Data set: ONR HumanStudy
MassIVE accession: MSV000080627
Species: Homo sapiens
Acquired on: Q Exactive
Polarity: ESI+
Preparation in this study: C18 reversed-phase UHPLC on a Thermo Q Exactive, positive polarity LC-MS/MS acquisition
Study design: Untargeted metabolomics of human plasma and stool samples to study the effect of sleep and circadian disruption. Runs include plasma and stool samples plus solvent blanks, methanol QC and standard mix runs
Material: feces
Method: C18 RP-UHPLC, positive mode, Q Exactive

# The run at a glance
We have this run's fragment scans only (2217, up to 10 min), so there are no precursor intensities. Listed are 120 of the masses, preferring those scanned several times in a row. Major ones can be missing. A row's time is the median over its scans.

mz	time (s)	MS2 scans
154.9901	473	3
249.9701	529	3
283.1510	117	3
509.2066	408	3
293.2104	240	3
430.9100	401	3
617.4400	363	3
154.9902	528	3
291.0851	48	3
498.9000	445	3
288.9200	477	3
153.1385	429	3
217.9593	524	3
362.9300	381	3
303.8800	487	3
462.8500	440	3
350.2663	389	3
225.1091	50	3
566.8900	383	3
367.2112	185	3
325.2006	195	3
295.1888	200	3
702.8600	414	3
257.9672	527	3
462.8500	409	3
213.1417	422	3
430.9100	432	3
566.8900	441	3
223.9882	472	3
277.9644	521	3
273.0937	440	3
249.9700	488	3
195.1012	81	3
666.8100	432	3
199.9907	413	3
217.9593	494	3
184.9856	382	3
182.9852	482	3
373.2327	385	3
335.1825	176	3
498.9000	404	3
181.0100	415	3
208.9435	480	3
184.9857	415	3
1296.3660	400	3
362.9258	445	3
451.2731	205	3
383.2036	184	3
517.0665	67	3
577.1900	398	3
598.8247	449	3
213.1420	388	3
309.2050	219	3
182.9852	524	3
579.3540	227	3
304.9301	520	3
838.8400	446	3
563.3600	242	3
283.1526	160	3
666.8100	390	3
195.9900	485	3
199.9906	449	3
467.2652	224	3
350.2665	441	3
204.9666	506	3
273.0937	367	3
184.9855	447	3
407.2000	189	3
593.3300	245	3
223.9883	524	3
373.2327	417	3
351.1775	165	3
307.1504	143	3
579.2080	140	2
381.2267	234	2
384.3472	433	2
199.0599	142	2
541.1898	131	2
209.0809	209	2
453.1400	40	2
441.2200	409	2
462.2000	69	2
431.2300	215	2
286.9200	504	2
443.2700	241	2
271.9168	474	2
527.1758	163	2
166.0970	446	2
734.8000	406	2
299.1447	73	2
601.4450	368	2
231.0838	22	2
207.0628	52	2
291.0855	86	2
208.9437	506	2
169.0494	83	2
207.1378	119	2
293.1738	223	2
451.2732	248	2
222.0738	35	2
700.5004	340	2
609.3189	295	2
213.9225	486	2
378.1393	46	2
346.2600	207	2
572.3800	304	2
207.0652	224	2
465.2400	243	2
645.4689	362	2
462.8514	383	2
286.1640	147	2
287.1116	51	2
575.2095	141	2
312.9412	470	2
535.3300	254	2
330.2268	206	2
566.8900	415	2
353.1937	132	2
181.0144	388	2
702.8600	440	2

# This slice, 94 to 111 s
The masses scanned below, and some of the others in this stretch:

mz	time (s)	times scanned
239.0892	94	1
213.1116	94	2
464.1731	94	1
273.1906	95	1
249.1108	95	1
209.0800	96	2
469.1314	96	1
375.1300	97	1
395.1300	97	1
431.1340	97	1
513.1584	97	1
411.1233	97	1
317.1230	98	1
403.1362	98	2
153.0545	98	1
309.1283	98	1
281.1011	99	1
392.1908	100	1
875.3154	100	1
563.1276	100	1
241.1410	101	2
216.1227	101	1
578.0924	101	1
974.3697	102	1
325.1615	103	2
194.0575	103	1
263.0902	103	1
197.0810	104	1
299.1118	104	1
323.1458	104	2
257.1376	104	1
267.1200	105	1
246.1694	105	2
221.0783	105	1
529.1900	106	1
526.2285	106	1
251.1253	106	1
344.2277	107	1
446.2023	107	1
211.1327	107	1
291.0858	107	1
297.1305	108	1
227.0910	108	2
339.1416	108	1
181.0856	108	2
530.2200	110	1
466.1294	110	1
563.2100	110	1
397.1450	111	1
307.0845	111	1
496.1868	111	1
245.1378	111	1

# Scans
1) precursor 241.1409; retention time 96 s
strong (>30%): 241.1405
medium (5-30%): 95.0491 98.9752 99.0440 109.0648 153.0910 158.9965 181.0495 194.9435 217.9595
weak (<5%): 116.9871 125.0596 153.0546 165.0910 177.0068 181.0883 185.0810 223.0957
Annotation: No annotation.

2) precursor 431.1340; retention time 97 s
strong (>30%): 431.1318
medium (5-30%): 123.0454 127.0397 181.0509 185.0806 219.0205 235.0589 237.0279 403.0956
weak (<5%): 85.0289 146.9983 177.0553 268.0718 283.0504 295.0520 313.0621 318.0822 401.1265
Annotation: Precursor loses CH2O to 401.1265. Small ions: 85.0289 C4H5O2+.

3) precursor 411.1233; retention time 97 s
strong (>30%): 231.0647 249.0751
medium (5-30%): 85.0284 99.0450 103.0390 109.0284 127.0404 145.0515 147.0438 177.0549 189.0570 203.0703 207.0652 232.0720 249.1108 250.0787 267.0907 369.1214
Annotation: Small ions: 103.0390 C4H7O3+, 99.0450 C5H7O2+, 85.0284 C4H5O2+.

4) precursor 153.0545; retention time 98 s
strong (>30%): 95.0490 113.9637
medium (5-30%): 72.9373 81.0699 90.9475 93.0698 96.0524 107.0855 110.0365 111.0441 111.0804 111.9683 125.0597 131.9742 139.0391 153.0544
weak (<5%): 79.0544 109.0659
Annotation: The ion is C8H9O3+. Possibly formed in the source.
Peaks: 79.0544 C6H7+ loss of C2H2O3; 81.0699 C6H9+ loss of C2O3; 95.0490 C6H7O+ loss of C2H2O2; 111.0441 C6H7O2+ loss of C2H2O; 125.0597 C7H9O2+ loss of CO; 139.0391 C7H7O3+ loss of CH2; 153.0544 C8H9O3+ (precursor)

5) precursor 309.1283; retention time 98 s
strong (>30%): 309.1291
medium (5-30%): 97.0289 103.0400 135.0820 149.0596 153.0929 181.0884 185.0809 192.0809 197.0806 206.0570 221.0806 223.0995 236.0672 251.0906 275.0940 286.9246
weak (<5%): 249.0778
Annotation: No confident match or formula.

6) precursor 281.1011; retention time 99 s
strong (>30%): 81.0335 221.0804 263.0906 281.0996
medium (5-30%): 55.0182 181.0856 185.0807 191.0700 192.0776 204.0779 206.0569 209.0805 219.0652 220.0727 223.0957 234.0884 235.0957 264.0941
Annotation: The ion is C14H17O6+.
Peaks: 55.0182 C3H3O+; 81.0335 C5H5O+; 181.0856 C10H13O3+ loss of C4H4O3; 185.0807 C9H13O4+ loss of C5H4O2; 191.0700 C11H11O3+ loss of C3H6O3; 209.0805 C11H13O4+ loss of C3H4O2; 219.0652 C12H11O4+ loss of C2H6O2; 221.0804 C12H13O4+ loss of C2H4O2; 223.0957 C12H15O4+ loss of C2H2O2; 235.0957 C13H15O4+ loss of CH2O2; 263.0906 C14H15O5+ loss of H2O; 281.0996 C14H17O6+ (precursor)

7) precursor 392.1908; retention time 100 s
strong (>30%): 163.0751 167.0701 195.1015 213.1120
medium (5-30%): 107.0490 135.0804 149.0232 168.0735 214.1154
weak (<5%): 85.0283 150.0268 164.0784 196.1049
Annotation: [M+NH4]+ of C17H26O9; a weak lead is Dihydrosyringin, COc1cc(CCCO)cc(OC)c1OC1OC(CO)C(O)C(O)C1O or something close to it. Class: Organooxygen compounds.
Peaks: 107.0490 C7H7O+; 149.0232 C8H5O3+; 163.0751 C10H11O2+; 167.0701 C9H11O3+; 195.1015 C11H15O3+ loss of C6H15NO6; 213.1120 C11H17O4+ loss of C6H13NO5

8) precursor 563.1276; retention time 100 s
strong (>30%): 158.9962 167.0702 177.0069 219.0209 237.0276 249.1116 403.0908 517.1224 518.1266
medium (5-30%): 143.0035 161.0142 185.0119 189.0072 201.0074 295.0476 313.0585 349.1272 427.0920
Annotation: Precursor loses CH2O2 to 517.1224. Ranked ion formulas (unconfirmed): C19H33O15P2+ 0.16.

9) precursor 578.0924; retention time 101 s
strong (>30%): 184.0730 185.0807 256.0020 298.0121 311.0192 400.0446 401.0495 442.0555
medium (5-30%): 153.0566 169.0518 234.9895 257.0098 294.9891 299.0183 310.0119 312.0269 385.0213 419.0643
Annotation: Ranked ion formulas (unconfirmed): C28H20NO13+ 0.21; C25H24NO13S+ 0.18.

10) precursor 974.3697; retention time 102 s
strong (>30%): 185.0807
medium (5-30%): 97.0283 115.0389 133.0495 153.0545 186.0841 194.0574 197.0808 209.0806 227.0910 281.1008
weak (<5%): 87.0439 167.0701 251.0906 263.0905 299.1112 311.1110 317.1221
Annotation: Ion formula probably C40H64NO26+.
Peaks: 97.0283 C5H5O2+; 115.0389 C5H7O3+; 133.0495 C5H9O4+; 153.0545 C8H9O3+; 185.0807 C9H13O4+; 197.0808 C10H13O4+; 209.0806 C11H13O4+; 227.0910 C11H15O5+; 251.0906 C13H15O5+; 263.0905 C14H15O5+; 281.1008 C14H17O6+; 317.1221 C14H21O8+

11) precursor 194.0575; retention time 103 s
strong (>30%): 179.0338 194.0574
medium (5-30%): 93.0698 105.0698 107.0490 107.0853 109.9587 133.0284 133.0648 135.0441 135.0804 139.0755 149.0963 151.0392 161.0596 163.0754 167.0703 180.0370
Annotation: Probably not a sample metabolite as such: calcium adduct ion, CaC5H13N3ONa+.

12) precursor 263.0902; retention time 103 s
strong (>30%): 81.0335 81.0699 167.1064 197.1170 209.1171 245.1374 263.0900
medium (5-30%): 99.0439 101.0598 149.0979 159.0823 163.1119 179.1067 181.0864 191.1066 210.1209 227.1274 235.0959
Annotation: Precursor loses CO to 235.0959. Small ions: 81.0699 C6H9+.

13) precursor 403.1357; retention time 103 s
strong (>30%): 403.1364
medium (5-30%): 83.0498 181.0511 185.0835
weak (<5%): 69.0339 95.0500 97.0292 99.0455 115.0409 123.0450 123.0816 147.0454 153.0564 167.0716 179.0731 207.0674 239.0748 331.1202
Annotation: Ion formula probably C19H24NaO8+. Another ion of the same compound would help confirm this.

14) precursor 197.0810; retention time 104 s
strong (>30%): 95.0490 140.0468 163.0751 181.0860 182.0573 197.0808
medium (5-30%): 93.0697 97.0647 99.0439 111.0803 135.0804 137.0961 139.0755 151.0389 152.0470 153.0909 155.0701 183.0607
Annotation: Likely formula C10H12O4 ([M+H]+, ion C10H13O4+).
Peaks: 93.0697 C7H9+ loss of C3H4O4; 95.0490 C6H7O+ loss of C4H6O3; 97.0647 C6H9O+ loss of C4H4O3; 99.0439 C5H7O2+ loss of C5H6O2; 111.0803 C7H11O+ loss of C3H2O3; 139.0755 C8H11O2+ loss of C2H2O2; 151.0389 C8H7O3+ loss of C2H6O; 153.0909 C9H13O2+ loss of CO2; 155.0701 C8H11O3+ loss of C2H2O; 197.0808 C10H13O4+ (precursor)

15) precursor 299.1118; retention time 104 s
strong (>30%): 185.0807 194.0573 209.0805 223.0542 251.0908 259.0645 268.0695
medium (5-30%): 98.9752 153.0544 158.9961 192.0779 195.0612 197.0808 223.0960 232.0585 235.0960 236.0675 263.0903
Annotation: The ion is C14H19O7+.
Peaks: 153.0544 C8H9O3+ loss of C6H10O4; 185.0807 C9H13O4+ loss of C5H6O3; 197.0808 C10H13O4+ loss of C4H6O3; 209.0805 C11H13O4+ loss of C3H6O3; 223.0960 C12H15O4+ loss of C2H4O3; 235.0960 C13H15O4+ loss of CH2O2 + H2O; 251.0908 C13H15O5+ loss of CH4O2; 263.0903 C14H15O5+ loss of 2 H2O

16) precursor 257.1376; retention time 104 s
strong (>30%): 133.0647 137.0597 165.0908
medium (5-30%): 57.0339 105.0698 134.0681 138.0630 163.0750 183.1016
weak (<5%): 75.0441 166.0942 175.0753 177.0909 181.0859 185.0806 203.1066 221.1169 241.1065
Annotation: [M+H]+ of C13H20O5; best candidate, uncertain: 2-[4-(3-Hydroxypropyl)-2-methoxyphenoxy]-1,3-propanediol, COc1cc(CCCO)ccc1OC(CO)CO. Class: Phenol ethers.
Peaks: 57.0339 C3H5O+; 105.0698 C8H9+ loss of C5H12O5; 133.0647 C9H9O+; 137.0597 C8H9O2+ loss of C5H12O3; 163.0750 C10H11O2+; 165.0908 C10H13O2+ loss of C3H8O3; 175.0753 C11H11O2+; 181.0859 C10H13O3+ loss of C3H8O2; 183.1016 C10H15O3+ loss of C3H6O2; 185.0806 C9H13O4+ loss of C4H8O
Chance of each structure for C13H20O5 [M+H]+: 2-[4-(3-Hydroxypropyl)-2-methoxyphenoxy]-1,3-propanediol, COc1cc(CCCO)ccc1OC(CO)CO 64%; none of these 36%

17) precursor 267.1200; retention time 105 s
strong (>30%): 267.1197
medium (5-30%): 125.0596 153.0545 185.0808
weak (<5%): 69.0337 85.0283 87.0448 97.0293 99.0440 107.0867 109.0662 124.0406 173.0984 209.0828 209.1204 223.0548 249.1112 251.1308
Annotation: Likely formula C12H20O5 ([M+Na]+, ion C12H20NaO5+). A better scan would help confirm this.
Peaks: 69.0337 C4H5O+ loss of C8H15NaO4; 85.0283 C4H5O2+ loss of C8H15NaO3; 87.0448 C4H7O2+ loss of C8H13NaO3; 97.0293 C5H5O2+ loss of C7H15NaO3; 99.0440 C5H7O2+ loss of C7H13NaO3; 107.0867 C8H11+ loss of C4H9NaO5; 109.0662 C7H9O+ loss of C5H11NaO4; 125.0596 C7H9O2+ loss of C5H11NaO3; 153.0545 C8H9O3+; 185.0808 C9H13O4+ loss of C3H7NaO; 249.1112 C12H18NaO4+ loss of H2O; 267.1197 C12H20NaO5+ (precursor)

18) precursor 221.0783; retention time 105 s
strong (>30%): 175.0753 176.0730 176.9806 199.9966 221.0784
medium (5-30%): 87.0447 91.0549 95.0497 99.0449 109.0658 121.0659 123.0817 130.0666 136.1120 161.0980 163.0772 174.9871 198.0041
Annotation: The ion is C10H14NaO4+. A better scan would help confirm this.

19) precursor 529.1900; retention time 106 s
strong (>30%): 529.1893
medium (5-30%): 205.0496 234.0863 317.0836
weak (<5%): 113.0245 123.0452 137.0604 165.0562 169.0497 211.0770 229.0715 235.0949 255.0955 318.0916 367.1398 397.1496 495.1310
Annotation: Likely formula C22H34O13 ([M+Na]+, ion C22H34NaO13+).
Peaks: 113.0245 C5H5O3+; 123.0452 C7H7O2+; 137.0604 C8H9O2+; 169.0497 C8H9O4+; 205.0496 C11H9O4+; 211.0770 C14H11O2+; 229.0715 C10H13O6+; 367.1398 C18H23O8+; 529.1893 C22H34NaO13+ (precursor)

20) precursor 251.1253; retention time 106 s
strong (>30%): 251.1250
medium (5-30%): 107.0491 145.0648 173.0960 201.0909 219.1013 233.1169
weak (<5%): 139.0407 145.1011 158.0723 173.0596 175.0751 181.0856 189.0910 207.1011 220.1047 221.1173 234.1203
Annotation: The ion is C12H20NaO4+. Another ion of the same compound would help confirm this.

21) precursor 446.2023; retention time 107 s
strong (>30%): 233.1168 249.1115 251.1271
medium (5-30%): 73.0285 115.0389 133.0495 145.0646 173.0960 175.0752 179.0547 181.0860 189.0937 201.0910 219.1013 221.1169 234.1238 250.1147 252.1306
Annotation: Likely formula C20H28O10 ([M+NH4]+, ion C20H32NO10+).
Peaks: 73.0285 C3H5O2+; 115.0389 C5H7O3+; 133.0495 C5H9O4+; 145.0646 C10H9O+; 173.0960 C12H13O+; 175.0752 C11H11O2+; 179.0547 C6H11O6+; 181.0860 C10H13O3+; 201.0910 C13H13O2+; 219.1013 C13H15O3+; 221.1169 C13H17O3+; 233.1168 C14H17O3+; 249.1115 C14H17O4+ loss of C6H15NO6; 251.1271 C14H19O4+ loss of C6H13NO6

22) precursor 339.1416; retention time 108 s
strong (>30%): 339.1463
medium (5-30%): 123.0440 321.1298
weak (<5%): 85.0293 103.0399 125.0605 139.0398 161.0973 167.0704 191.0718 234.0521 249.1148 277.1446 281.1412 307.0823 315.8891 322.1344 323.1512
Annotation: Precursor loses H2O to 321.1298. Small ions: 125.0605 C7H9O2+, 85.0293 C4H5O2+. Ranked ion formulas (unconfirmed): C16H20N4NaO3+ 0.12.

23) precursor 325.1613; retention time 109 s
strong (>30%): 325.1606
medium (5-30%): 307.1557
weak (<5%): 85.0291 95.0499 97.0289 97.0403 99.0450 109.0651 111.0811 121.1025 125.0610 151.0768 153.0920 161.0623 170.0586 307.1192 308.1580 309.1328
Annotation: Likely formula C15H26O6 ([M+Na]+, ion C15H26NaO6+). A better scan would help confirm this.
Peaks: 85.0291 C4H5O2+; 95.0499 C6H7O+; 97.0289 C5H5O2+; 99.0450 C5H7O2+; 109.0651 C7H9O+; 111.0811 C7H11O+; 121.1025 C9H13+; 125.0610 C7H9O2+; 153.0920 C9H13O2+ loss of C6H13NaO4; 309.1328 C14H22NaO6+ loss of CH4; 325.1606 C15H26NaO6+ (precursor)

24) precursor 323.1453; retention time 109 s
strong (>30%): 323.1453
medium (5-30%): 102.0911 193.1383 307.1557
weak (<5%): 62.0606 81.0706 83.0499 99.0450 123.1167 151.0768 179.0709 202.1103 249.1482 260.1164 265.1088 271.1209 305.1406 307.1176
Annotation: Ion formula probably C15H24NaO6+. Another ion of the same compound would help confirm this.

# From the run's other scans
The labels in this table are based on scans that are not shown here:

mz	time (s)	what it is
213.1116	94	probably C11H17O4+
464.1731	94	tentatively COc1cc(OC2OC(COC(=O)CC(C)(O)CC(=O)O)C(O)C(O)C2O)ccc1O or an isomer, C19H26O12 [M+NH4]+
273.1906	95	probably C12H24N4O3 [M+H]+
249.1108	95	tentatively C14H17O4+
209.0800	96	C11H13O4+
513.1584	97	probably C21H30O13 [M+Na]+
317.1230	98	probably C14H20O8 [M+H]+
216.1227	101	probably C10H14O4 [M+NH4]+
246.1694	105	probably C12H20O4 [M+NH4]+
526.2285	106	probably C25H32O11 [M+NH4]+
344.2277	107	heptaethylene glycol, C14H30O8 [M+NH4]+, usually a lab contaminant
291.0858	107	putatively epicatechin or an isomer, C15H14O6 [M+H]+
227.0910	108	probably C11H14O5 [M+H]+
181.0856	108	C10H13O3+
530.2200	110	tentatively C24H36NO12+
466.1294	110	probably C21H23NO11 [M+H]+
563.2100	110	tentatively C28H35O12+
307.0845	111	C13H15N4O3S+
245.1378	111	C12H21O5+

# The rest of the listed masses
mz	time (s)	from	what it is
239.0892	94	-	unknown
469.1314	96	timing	probably [M+Na]+ of the molecule that gives 464.1731 (C19H26O12)
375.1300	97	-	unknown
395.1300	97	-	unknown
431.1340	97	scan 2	unknown
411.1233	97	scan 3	unknown
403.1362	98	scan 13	tentatively C19H24NaO8+
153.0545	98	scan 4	C8H9O3+
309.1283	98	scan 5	unknown
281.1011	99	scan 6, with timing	probably [M+H-2H2O]+ of the molecule that gives 317.1230 (C14H20O8)
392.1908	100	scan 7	tentatively Dihydrosyringin or an isomer, C17H26O9 [M+NH4]+
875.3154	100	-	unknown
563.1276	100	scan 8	unknown
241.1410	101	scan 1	unknown
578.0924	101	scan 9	unknown
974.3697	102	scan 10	tentatively C40H64NO26+
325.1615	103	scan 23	probably C15H26O6 [M+Na]+
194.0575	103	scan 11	probably a calcium adduct ion
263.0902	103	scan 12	unknown
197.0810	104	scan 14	probably C10H12O4 [M+H]+
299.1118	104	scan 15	C14H19O7+
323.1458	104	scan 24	tentatively C15H24NaO6+
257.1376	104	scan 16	tentatively 2-[4-(3-Hydroxypropyl)-2-methoxyphenoxy]-1,3-propanediol, C13H20O5 [M+H]+
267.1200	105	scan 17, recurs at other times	probably C12H20O5 [M+Na]+ (perhaps background, or a peak's tail)
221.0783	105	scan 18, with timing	probably [M+Na]+ of the molecule that gives 216.1227 (C10H14O4)
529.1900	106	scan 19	probably C22H34O13 [M+Na]+
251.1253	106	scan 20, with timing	probably [M+Na]+ of the molecule that gives 246.1694 (C12H20O4)
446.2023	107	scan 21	probably C20H28O10 [M+NH4]+
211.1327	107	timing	probably [M+H-H2O]+ of the molecule that gives 246.1694 (C12H20O4)
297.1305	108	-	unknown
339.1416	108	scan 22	unknown
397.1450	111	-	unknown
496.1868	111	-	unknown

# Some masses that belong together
- At 94 s, 2 masses probably come from one molecule, tentatively COc1cc(OC2OC(COC(=O)CC(C)(O)CC(=O)O)C(O)C(O)C2O)ccc1O or an isomer (C19H26O12): 464.1731 [M+NH4]+ and 469.1314 [M+Na]+.
- At 98 s, 2 masses probably come from one molecule, C14H20O8: 317.1230 [M+H]+ and 281.1011 [M+H-2H2O]+.
- At 101 s, 2 masses probably come from one molecule, C10H14O4: 216.1227 [M+NH4]+ and 221.0783 [M+Na]+.
- At 105 s, 3 masses probably come from one molecule, C12H20O4: 246.1694 [M+NH4]+, 251.1253 [M+Na]+ and 211.1327 [M+H-H2O]+.